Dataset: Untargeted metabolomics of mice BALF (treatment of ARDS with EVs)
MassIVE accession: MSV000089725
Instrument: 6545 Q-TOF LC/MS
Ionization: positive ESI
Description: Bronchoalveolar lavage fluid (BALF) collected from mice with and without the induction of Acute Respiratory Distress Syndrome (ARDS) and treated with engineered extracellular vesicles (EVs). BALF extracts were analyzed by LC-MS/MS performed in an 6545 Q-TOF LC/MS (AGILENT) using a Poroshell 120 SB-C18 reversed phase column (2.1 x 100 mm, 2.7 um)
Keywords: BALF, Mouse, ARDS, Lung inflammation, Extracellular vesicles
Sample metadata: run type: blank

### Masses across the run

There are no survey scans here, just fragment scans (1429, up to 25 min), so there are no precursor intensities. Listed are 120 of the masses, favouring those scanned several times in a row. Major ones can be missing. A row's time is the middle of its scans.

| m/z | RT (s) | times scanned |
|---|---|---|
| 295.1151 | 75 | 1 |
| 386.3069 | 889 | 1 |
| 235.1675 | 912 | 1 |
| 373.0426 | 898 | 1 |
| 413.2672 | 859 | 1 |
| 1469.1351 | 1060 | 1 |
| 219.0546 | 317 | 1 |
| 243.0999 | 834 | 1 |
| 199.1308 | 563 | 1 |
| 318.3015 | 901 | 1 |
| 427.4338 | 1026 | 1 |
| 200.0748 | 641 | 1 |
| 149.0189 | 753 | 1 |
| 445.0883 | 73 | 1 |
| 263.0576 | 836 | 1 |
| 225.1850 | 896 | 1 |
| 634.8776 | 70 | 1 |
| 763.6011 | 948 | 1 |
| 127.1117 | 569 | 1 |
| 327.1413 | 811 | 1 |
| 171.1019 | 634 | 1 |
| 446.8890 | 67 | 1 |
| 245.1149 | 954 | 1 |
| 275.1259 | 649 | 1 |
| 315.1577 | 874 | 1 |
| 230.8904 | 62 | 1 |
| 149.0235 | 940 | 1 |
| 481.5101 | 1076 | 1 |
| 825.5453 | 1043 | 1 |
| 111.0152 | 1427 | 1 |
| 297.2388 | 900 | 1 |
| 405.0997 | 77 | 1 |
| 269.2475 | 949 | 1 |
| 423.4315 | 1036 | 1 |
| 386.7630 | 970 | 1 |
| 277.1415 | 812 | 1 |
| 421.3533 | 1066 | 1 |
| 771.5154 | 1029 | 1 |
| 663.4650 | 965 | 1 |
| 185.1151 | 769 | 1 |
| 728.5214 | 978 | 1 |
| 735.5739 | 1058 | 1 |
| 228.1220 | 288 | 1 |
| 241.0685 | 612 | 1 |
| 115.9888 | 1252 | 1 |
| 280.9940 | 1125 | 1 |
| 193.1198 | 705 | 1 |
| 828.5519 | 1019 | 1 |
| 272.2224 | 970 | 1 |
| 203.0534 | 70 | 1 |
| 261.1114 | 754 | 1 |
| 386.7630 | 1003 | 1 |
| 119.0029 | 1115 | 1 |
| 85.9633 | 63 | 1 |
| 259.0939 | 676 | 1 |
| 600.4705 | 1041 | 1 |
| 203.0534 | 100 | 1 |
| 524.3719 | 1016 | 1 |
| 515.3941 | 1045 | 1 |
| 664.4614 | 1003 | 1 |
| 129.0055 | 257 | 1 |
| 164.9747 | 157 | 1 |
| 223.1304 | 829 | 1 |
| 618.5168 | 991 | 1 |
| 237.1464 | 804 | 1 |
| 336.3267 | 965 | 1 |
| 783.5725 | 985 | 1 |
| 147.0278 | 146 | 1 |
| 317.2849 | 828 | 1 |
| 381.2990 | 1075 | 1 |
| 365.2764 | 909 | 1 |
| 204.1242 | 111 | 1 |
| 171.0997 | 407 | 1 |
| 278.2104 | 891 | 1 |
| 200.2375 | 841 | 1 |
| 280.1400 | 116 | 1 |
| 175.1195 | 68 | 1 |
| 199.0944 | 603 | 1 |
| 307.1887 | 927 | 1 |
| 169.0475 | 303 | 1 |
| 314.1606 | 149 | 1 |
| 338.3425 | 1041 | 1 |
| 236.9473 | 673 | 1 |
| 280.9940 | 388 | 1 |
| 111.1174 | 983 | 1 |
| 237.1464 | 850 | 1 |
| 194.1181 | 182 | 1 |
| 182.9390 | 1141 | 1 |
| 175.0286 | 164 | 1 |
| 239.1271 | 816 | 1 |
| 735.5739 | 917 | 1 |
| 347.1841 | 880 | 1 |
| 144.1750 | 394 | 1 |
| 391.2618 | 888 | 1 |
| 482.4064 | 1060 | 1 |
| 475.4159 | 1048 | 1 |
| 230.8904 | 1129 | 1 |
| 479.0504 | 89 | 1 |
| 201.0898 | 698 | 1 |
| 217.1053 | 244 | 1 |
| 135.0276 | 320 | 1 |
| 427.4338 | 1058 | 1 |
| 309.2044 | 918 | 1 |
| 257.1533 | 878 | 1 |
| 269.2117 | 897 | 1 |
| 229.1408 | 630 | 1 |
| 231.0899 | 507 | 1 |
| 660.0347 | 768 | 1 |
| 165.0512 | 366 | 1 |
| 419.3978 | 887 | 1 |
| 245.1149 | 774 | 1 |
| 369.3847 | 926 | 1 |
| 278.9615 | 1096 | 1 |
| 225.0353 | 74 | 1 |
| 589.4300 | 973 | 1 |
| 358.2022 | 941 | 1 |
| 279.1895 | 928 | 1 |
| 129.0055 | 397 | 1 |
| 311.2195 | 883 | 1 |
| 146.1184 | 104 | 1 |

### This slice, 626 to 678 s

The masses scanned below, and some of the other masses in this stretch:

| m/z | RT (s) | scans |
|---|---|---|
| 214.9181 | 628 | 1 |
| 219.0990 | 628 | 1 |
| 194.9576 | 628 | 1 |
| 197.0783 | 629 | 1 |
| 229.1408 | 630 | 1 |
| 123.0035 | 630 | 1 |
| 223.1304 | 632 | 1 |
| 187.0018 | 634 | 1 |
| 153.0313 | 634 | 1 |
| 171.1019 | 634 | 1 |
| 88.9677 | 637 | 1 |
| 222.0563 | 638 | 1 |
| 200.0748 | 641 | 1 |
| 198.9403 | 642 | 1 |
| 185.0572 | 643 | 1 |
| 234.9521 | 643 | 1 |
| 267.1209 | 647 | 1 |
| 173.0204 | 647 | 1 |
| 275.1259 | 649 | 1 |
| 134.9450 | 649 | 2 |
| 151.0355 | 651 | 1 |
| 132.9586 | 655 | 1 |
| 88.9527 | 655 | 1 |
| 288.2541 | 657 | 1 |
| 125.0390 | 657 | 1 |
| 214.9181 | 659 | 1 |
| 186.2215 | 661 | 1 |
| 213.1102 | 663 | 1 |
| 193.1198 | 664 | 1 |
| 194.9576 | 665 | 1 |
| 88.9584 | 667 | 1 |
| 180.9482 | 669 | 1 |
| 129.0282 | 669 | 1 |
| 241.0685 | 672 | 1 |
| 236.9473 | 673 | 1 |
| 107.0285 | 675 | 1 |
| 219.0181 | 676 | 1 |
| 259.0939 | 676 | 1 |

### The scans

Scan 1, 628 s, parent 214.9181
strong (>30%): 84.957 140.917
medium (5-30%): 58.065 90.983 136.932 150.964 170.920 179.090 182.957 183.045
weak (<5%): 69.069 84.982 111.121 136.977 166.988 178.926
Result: Reads as inorganic or metal-containing ion. Estimated probability 0.80.

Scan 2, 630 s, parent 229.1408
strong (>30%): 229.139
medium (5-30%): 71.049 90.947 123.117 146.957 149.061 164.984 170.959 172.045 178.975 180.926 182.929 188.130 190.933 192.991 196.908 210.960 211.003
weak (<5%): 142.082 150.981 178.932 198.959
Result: No formula scored well. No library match.

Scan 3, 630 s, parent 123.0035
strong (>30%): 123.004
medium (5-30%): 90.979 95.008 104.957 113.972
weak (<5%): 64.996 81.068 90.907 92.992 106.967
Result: Reads as inorganic or metal-containing ion. A better scan would help confirm this. Estimated probability 0.67.

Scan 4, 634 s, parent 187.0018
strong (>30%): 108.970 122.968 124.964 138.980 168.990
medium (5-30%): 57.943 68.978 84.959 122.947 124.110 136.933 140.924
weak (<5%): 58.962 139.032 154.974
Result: Reads as inorganic or metal-containing ion. Estimated probability 0.80.

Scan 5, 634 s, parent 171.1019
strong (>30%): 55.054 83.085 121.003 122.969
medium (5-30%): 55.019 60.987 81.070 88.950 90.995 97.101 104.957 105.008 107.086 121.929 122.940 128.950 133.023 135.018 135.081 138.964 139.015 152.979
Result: Composition C9H15O3+; not identified further. Some main peaks are unassigned, so the spectrum may be mixed.

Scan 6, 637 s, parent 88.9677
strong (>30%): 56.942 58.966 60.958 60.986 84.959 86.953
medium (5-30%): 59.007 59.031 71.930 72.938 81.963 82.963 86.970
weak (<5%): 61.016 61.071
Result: Reads as inorganic or metal-containing ion. Estimated probability 0.80.

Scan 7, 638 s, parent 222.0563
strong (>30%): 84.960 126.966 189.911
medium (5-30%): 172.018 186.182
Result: Composition C9H13NNaO2S+; not identified further. Another ion of the same compound would help confirm this. Some main peaks are unassigned, so the spectrum may be mixed.

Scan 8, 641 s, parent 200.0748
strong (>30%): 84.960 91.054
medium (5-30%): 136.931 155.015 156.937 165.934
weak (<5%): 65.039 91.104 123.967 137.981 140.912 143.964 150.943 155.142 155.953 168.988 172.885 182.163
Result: Composition C9H14NO2S+; not identified further. Estimated probability 0.99. Likely class: Benzene and substituted derivatives.
Annotated peaks:
  91.054 C7H7+

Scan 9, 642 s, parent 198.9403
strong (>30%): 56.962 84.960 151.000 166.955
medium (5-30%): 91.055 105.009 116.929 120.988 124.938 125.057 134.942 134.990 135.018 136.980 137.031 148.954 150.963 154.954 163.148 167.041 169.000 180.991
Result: No formula scored well. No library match.

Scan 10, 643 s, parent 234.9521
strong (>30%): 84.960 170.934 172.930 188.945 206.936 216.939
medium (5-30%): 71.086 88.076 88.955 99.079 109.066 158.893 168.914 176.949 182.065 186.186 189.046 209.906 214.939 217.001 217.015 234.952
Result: No formula scored well. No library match.

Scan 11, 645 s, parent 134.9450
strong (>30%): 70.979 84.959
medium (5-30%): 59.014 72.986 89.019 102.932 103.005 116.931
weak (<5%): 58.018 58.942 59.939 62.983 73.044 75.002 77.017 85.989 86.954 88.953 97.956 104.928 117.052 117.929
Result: Reads as inorganic or metal-containing ion. Estimated probability 0.80.

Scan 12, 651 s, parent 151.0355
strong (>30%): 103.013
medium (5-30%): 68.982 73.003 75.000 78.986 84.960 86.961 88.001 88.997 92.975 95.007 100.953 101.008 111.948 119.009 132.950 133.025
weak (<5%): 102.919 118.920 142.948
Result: Mass differences fit H2O to 133.025, CH4O to 119.009. Tentative formulas, best first: C3H7N2O5+, score 0.72. If right, neutral C3H6N2O5, [M+H]+. Assuming C3H7N2O5+: fragments: 133.025 C3H5N2O4+, 119.009 C2H3N2O4+, 103.013 C2H3N2O3+. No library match.

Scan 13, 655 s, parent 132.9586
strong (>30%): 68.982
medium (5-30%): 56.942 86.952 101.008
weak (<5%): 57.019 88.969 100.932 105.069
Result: Reads as inorganic or metal-containing ion. Estimated probability 0.80.

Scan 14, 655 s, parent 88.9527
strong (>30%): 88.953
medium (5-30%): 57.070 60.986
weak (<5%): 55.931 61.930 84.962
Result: Reads as inorganic or metal-containing ion. Estimated probability 0.80.

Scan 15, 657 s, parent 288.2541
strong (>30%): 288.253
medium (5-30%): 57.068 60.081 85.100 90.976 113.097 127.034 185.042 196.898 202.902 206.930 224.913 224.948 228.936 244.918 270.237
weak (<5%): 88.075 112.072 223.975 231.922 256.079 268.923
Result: C16H34NO3+; most likely C16H33NO3 as [M+H]+. No structure assigned.

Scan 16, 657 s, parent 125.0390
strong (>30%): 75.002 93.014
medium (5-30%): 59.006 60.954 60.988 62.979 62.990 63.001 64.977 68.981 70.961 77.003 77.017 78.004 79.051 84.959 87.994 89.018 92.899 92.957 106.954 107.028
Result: Reads as aluminium adduct ion (AlC2H10O4+). Estimated probability 0.68.

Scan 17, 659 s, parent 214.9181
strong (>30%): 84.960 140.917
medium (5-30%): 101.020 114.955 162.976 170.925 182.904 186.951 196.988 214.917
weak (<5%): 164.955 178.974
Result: Reads as inorganic or metal-containing ion. Estimated probability 0.80.

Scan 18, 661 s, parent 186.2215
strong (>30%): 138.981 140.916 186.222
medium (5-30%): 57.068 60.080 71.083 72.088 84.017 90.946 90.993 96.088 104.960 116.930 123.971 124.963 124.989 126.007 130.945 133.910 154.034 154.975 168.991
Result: Ion formula probably C12H28N+. A better scan would help confirm this. Some main peaks are unassigned, so the spectrum may be mixed.

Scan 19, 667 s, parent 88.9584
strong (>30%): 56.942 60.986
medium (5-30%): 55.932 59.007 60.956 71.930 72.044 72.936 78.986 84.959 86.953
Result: Reads as inorganic or metal-containing ion. Estimated probability 0.80.

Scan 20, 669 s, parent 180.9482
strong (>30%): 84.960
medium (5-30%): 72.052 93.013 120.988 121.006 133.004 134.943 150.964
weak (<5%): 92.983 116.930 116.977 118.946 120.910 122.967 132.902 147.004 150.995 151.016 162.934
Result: Reads as inorganic or metal-containing ion. Estimated probability 0.80.

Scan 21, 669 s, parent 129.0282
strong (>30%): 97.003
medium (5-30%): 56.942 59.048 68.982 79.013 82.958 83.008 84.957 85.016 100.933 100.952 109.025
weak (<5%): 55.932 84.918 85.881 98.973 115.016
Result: Reads as inorganic or metal-containing ion. A better scan would help confirm this. Estimated probability 0.65.

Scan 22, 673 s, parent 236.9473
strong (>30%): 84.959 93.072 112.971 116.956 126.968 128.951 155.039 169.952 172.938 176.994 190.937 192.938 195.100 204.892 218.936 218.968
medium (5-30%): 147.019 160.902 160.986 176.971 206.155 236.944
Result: C6H3Cl2N2O4+; most likely C6H2Cl2N2O4 as [M+H]+. No structure assigned. Some main peaks are unassigned, so the spectrum may be mixed.

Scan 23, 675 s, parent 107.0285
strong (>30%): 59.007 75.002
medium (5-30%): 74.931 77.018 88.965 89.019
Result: Mass differences fit H2O to 89.019, CH4O to 75.002. No formula scored well. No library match.

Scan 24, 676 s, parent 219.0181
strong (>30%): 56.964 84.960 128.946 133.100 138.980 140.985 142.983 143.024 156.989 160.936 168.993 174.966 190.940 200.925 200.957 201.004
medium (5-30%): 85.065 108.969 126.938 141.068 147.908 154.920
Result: Mass differences fit C6H10O5 to 56.964. No formula scored well. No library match.

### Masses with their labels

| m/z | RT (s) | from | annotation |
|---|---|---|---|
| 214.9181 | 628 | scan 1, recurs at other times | probably an inorganic or metal-containing ion (perhaps background, or a peak's tail) |
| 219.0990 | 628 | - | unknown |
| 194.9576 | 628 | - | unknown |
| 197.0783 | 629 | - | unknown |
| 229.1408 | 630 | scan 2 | unknown |
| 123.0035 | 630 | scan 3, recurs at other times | probably an inorganic or metal-containing ion (perhaps background, or a peak's tail) |
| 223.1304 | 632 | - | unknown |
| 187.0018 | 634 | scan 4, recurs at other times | probably an inorganic or metal-containing ion (perhaps background, or a peak's tail) |
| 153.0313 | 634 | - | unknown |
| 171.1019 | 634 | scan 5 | probably C9H15O3+ (the spectrum may be mixed) |
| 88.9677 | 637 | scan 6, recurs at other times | probably an inorganic or metal-containing ion (perhaps background, or a peak's tail) |
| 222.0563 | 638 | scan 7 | probably C9H13NNaO2S+ (the spectrum may be mixed) |
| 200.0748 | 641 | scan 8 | C9H14NO2S+ |
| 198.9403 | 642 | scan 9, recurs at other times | unknown (perhaps background, or a peak's tail) |
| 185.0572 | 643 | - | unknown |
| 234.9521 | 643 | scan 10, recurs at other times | unknown (perhaps background, or a peak's tail) |
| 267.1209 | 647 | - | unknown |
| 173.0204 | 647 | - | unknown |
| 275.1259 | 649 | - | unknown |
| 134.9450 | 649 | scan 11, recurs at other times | probably an inorganic or metal-containing ion (perhaps background, or a peak's tail) |
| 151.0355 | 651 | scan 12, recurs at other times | unknown (perhaps background, or a peak's tail) |
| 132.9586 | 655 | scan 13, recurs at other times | probably an inorganic or metal-containing ion (perhaps background, or a peak's tail) |
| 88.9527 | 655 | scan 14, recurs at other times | probably an inorganic or metal-containing ion (perhaps background, or a peak's tail) |
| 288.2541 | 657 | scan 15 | probably C16H33NO3 [M+H]+ |
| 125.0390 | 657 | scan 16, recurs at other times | probably an aluminium adduct ion (perhaps background, or a peak's tail) |
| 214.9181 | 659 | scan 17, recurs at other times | probably an inorganic or metal-containing ion (perhaps background, or a peak's tail) |
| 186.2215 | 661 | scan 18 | tentatively C12H28N+ (the spectrum may be mixed) |
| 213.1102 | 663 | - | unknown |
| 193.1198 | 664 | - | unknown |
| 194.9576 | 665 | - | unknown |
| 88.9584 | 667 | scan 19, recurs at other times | probably an inorganic or metal-containing ion (perhaps background, or a peak's tail) |
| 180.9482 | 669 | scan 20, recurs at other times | probably an inorganic or metal-containing ion (perhaps background, or a peak's tail) |
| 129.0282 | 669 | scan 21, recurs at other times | probably an inorganic or metal-containing ion (perhaps background, or a peak's tail) |
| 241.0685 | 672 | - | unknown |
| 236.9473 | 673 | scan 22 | probably C6H2Cl2N2O4 [M+H]+ (the spectrum may be mixed) |
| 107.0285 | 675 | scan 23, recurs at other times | unknown (perhaps background, or a peak's tail) |
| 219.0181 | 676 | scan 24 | unknown |
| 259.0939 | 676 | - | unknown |